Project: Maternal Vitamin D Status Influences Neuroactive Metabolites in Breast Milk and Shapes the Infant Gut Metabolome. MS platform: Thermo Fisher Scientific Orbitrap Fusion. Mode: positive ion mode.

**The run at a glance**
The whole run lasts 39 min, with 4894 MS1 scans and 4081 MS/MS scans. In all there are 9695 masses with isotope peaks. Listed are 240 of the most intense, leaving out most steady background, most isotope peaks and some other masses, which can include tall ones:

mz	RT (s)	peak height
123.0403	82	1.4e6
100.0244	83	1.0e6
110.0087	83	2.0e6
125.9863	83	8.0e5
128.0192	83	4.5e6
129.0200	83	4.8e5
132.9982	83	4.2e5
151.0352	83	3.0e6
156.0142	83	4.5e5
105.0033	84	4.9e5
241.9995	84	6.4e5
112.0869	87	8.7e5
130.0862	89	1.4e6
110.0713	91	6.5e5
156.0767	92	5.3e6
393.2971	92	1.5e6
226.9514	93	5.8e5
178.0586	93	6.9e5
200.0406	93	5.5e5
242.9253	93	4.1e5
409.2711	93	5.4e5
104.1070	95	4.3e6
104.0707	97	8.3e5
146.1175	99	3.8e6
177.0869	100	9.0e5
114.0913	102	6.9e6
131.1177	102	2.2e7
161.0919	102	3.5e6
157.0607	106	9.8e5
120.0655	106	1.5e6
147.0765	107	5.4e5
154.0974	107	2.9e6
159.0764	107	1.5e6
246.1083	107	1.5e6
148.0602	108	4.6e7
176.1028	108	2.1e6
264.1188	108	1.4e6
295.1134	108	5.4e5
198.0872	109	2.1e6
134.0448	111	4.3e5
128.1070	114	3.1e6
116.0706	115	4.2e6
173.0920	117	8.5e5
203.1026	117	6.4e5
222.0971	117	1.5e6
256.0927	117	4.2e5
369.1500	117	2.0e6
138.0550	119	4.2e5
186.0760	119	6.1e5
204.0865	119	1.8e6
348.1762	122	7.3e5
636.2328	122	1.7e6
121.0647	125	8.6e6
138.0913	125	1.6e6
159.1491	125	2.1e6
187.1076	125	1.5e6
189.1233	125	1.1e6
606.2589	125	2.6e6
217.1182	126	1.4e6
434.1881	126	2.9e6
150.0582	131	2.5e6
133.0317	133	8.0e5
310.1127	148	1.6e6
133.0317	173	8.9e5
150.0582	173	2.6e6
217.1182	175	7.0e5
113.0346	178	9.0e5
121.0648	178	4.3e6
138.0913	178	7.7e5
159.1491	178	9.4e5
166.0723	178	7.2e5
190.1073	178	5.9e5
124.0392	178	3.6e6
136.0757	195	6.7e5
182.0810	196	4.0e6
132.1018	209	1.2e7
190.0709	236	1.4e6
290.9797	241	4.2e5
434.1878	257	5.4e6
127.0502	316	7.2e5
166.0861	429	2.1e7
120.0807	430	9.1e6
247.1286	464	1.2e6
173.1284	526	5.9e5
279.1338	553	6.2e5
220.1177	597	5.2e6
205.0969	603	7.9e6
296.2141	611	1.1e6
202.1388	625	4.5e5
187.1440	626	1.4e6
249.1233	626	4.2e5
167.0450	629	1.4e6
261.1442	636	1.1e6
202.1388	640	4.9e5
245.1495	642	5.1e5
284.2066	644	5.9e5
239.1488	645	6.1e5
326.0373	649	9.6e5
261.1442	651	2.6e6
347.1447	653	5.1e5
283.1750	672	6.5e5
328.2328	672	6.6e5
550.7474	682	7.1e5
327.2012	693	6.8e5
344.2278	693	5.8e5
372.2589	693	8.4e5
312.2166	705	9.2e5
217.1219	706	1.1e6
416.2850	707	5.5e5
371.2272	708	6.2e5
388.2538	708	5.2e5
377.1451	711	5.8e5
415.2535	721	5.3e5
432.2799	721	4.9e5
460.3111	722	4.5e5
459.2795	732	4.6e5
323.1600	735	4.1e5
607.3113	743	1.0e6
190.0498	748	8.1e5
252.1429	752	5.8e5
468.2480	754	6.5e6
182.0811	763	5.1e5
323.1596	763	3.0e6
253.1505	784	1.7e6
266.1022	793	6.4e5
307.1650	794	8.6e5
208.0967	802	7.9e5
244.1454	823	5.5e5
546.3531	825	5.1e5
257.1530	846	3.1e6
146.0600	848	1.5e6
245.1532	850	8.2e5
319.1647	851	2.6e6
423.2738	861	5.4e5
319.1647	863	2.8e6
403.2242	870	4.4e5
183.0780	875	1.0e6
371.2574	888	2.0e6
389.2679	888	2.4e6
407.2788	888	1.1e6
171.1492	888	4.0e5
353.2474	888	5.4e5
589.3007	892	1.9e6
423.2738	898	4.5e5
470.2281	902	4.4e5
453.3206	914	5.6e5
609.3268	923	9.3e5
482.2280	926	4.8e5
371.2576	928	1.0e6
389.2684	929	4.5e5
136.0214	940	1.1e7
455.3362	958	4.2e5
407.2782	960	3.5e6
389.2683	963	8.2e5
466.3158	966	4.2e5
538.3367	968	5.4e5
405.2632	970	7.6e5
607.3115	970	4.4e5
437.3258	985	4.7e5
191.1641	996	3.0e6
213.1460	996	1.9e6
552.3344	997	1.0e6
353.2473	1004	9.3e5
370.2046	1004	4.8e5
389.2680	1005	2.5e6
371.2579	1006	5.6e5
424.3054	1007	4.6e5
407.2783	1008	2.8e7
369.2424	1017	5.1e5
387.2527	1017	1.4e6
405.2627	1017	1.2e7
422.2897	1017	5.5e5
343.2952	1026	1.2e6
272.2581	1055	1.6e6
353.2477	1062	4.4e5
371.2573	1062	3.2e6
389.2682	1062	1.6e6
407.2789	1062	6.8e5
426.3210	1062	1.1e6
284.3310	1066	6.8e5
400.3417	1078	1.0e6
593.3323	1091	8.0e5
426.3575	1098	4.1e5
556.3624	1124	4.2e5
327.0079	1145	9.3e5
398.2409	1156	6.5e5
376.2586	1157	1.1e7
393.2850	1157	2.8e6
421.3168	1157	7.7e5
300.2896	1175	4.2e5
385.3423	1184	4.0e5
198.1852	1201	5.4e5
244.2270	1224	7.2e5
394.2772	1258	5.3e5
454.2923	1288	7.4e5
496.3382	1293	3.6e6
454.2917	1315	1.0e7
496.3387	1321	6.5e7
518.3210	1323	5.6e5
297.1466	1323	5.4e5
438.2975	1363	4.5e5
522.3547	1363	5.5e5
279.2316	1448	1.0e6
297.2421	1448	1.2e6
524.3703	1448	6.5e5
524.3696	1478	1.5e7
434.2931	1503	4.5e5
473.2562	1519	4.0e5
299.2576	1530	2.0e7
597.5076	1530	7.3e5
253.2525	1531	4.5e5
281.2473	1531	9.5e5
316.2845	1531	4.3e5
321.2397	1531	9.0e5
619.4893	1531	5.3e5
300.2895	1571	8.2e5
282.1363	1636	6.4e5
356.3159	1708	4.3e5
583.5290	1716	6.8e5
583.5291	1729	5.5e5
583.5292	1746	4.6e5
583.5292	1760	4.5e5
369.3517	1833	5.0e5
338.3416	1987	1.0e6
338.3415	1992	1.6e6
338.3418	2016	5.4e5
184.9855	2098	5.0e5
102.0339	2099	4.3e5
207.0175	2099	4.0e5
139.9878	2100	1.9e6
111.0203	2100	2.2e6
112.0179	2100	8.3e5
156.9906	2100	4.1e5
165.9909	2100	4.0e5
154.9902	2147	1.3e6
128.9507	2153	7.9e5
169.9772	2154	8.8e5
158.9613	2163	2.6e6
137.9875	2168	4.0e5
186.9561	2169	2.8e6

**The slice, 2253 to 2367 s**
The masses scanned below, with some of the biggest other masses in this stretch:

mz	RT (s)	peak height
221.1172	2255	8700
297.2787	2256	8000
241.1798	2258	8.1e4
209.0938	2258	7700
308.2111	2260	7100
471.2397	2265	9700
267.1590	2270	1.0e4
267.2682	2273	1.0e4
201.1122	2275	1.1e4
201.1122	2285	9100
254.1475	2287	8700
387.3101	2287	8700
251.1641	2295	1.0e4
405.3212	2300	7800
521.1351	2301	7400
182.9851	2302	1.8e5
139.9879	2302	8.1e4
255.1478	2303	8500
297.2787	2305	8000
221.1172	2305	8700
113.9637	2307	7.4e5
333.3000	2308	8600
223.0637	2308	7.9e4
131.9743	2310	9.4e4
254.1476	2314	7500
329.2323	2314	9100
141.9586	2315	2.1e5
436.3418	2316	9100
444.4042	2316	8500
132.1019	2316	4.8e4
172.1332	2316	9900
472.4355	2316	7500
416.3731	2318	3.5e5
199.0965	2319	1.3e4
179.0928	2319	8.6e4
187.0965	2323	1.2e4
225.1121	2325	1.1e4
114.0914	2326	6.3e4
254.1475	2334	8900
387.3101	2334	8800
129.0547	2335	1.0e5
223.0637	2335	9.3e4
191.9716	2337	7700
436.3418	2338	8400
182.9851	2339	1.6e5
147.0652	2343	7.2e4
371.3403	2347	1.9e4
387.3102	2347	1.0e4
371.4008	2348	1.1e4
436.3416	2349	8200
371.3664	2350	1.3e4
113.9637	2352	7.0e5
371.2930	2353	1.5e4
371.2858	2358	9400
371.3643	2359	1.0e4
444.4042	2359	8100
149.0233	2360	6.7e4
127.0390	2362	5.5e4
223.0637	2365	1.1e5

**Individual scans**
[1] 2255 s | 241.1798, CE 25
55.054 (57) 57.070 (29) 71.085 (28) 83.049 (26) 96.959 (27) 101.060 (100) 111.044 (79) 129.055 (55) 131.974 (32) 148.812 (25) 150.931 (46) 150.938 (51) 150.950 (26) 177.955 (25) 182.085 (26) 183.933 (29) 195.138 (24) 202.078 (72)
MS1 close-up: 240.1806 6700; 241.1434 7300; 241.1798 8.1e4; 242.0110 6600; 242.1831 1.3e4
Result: Composition C14H25O3+; not identified further. This ion alone may not settle the call. Much of the strong signal is not assigned to this ion.

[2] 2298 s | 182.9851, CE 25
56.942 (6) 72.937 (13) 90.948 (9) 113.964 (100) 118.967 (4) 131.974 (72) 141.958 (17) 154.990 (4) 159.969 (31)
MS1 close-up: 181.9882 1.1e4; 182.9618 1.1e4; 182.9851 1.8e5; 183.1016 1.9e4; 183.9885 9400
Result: Likely inorganic or metal-containing ion. Estimated probability 0.80.

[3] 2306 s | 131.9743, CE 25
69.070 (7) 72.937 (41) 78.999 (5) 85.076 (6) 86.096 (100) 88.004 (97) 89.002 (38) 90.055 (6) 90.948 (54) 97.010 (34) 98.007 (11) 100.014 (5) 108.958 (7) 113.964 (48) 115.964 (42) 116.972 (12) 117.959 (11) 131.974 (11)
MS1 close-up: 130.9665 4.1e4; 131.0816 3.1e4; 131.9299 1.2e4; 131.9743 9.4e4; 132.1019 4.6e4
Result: Mass differences fit H2O to 113.964.

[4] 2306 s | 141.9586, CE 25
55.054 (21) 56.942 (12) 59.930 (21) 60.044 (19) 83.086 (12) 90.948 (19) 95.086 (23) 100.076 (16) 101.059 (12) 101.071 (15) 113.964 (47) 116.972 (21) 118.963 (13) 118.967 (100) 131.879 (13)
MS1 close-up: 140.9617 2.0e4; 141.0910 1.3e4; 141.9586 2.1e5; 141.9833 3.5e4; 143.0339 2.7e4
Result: Likely inorganic or metal-containing ion. Estimated probability 0.80.

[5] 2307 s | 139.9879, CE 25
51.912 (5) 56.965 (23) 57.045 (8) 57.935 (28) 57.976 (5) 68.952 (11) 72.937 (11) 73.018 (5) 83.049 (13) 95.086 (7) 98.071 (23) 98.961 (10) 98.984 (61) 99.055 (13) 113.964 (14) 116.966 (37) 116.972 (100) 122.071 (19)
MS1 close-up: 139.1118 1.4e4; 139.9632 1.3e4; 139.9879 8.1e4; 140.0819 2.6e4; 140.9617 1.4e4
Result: Likely inorganic or metal-containing ion. Estimated probability 0.80.

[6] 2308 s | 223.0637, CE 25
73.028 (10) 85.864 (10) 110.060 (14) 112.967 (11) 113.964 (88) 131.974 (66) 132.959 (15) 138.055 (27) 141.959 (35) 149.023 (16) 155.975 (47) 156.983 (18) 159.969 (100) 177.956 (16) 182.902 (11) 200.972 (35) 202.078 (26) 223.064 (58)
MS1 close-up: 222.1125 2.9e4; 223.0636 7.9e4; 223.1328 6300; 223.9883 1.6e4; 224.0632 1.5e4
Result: By mass alone: 110.060 C6H8NO+, 73.028 C3H5O2+.

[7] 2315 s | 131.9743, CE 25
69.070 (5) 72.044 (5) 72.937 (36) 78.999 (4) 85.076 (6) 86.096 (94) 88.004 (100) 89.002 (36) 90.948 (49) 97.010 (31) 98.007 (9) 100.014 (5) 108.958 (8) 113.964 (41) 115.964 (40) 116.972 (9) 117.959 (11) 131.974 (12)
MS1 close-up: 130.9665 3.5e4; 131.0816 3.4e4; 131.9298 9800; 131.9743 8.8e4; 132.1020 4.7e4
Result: Mass differences fit H2O to 113.964.

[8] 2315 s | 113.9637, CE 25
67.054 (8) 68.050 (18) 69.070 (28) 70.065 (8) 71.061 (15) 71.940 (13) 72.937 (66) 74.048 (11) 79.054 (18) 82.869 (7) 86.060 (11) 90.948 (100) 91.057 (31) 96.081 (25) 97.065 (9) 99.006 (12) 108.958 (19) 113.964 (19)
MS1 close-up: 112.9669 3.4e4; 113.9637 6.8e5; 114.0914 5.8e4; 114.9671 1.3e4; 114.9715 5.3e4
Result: Unassigned.

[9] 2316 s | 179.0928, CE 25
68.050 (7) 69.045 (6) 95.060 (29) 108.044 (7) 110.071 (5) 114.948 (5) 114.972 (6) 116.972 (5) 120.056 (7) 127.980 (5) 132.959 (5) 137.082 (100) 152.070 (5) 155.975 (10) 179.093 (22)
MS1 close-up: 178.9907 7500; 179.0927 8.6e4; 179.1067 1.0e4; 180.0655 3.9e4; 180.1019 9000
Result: Ion formula probably C8H11N4O+. Estimated probability 0.66.
Assigned peaks: 179.093 = C8H11N4O+ (precursor); 137.082 = C6H9N4+ loss of C2H2O; 120.056 = C6H6N3+ loss of C2H5NO; 110.071 = C5H8N3+ loss of C3H3NO; 108.044 = C6H6NO+ loss of C2H5N3; 95.060 = C5H7N2+ loss of C3H4N2O; 69.045 = C3H5N2+; 68.050 = C4H6N+

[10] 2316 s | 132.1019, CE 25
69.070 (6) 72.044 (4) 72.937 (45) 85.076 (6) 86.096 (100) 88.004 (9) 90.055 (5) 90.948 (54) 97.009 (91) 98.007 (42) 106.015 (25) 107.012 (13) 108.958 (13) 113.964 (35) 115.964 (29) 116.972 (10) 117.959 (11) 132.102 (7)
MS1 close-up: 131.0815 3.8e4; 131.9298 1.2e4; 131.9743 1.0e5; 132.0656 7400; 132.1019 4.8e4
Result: C6H14NO2+; most likely C6H13NO2 as [M+H]+. No structure assigned. Much of the strong signal is not assigned to this ion. The spectrum may be mixed.

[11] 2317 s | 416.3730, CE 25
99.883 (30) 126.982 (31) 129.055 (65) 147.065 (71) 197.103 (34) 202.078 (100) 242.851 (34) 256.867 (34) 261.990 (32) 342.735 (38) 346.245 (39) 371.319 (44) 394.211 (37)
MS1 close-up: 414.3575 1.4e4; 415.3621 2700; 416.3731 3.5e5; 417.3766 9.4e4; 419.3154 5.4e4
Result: Ion formula probably C24H50NO4+. Much of the strong signal is not assigned to this ion.

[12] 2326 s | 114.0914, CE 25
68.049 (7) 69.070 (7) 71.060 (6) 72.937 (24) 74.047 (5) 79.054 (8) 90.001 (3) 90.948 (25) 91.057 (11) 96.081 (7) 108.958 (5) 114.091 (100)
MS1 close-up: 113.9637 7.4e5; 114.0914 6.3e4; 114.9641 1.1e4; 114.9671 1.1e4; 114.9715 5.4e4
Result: C6H12NO+; most likely C6H11NO as [M+H]+. No structure assigned. The spectrum may be mixed.

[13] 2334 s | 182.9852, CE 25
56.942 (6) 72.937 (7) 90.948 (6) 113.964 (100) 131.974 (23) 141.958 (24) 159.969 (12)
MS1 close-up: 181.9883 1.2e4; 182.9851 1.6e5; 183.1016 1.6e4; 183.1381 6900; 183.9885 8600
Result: Likely inorganic or metal-containing ion. Estimated probability 0.80.

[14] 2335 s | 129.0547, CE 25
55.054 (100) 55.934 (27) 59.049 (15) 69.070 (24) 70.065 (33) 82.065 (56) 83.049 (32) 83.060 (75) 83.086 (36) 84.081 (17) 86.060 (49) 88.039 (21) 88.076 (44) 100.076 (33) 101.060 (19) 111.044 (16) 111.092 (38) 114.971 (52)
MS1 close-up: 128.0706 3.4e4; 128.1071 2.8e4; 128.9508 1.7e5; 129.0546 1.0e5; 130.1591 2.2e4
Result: Mass differences fit CH2O2 to 83.049, C2H2O3 to 55.054. By mass alone: 111.044 C6H7O2+, 101.060 C5H9O2+, 88.039 C3H6NO2+, 83.060 C4H7N2+, 83.049 C5H7O+, 69.070 C5H9+, 59.049 C3H7O+, 55.054 C4H7+. The spectrum may be mixed.

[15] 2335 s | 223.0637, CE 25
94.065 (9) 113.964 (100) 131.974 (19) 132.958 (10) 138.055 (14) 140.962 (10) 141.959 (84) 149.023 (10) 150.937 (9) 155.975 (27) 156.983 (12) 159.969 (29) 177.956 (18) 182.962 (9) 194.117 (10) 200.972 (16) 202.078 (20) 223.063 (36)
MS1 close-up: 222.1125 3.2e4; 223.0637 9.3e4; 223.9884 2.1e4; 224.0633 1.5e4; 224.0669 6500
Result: By mass alone: 94.065 C6H8N+.

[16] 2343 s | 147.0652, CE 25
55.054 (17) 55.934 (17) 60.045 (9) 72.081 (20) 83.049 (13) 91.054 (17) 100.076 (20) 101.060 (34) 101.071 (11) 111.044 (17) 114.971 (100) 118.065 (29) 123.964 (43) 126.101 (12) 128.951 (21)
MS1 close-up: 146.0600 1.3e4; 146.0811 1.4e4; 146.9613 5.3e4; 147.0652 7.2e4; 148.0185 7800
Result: Composition C6H11O4+; not identified further. Much of the strong signal is not assigned to this ion. The spectrum may be mixed.

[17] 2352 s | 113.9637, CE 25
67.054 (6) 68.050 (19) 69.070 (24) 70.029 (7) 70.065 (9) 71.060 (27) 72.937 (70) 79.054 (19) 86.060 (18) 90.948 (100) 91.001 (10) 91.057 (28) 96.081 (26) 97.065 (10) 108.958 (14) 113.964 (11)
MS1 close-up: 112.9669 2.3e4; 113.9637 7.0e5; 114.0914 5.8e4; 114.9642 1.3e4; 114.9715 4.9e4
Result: Unassigned.

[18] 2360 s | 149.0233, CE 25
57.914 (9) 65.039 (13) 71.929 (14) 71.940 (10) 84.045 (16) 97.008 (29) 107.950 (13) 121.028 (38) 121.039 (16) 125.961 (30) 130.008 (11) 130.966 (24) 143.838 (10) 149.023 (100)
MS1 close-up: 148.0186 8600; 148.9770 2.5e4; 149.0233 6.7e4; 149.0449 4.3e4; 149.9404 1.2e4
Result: Composition C8H5O3+; not identified further. The spectrum may be mixed.

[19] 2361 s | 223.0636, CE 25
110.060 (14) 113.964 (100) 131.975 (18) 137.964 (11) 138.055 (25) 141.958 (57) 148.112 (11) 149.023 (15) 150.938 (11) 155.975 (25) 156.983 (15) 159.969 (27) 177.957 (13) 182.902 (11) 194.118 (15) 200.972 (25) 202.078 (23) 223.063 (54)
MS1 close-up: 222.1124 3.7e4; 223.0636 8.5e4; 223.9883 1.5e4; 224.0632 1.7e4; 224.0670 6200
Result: By mass alone: 110.060 C6H8NO+.

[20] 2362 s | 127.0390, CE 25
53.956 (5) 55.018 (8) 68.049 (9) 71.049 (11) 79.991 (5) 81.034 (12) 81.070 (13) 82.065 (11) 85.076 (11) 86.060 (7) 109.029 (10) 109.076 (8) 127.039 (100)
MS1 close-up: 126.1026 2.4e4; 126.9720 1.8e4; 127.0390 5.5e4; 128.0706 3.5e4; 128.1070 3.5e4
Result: Ion formula probably C6H7O3+.

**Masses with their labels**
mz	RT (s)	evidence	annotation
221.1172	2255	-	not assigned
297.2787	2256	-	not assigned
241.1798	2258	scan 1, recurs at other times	probably C14H25O3+ (the spectrum may be mixed) (perhaps background, or a peak's tail)
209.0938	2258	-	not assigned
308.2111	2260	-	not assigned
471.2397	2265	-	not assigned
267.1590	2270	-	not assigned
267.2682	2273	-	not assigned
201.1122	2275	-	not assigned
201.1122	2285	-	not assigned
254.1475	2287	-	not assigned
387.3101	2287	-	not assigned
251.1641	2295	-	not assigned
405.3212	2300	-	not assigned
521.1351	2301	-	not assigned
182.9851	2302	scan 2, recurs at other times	probably an inorganic or metal-containing ion (perhaps background, or a peak's tail)
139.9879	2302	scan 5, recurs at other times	probably an inorganic or metal-containing ion (perhaps background, or a peak's tail)
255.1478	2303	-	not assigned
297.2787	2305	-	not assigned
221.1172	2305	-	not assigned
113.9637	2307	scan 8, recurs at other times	not assigned (perhaps background, or a peak's tail)
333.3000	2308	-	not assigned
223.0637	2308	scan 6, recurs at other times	not assigned (perhaps background, or a peak's tail)
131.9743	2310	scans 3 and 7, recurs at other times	not assigned (perhaps background, or a peak's tail)
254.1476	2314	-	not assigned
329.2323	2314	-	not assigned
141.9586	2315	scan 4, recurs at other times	probably an inorganic or metal-containing ion (perhaps background, or a peak's tail)
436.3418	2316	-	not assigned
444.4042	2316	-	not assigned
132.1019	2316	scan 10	probably C6H13NO2 [M+H]+ (the spectrum may be mixed)
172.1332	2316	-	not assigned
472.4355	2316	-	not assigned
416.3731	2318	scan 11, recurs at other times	tentatively C24H50NO4+ (the spectrum may be mixed) (perhaps background, or a peak's tail)
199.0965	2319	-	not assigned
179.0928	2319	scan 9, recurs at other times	tentatively C8H11N4O+ (perhaps background, or a peak's tail)
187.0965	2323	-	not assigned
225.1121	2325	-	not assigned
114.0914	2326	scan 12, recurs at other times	probably C6H11NO [M+H]+ (the spectrum may be mixed) (perhaps background, or a peak's tail)
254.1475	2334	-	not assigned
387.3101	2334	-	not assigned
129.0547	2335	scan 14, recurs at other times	not assigned (perhaps background, or a peak's tail)
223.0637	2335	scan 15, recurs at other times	not assigned (perhaps background, or a peak's tail)
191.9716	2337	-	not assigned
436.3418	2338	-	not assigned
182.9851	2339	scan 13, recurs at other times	probably an inorganic or metal-containing ion (perhaps background, or a peak's tail)
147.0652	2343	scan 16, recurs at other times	probably C6H11O4+ (the spectrum may be mixed) (perhaps background, or a peak's tail)
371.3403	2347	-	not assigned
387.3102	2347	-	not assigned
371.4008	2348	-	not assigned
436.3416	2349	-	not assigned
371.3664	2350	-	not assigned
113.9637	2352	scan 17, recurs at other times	not assigned (perhaps background, or a peak's tail)
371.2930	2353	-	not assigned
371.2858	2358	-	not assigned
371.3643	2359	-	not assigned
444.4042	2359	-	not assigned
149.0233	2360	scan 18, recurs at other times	probably C8H5O3+ (the spectrum may be mixed) (perhaps background, or a peak's tail)
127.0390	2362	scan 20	tentatively C6H7O3+
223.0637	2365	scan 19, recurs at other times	not assigned (perhaps background, or a peak's tail)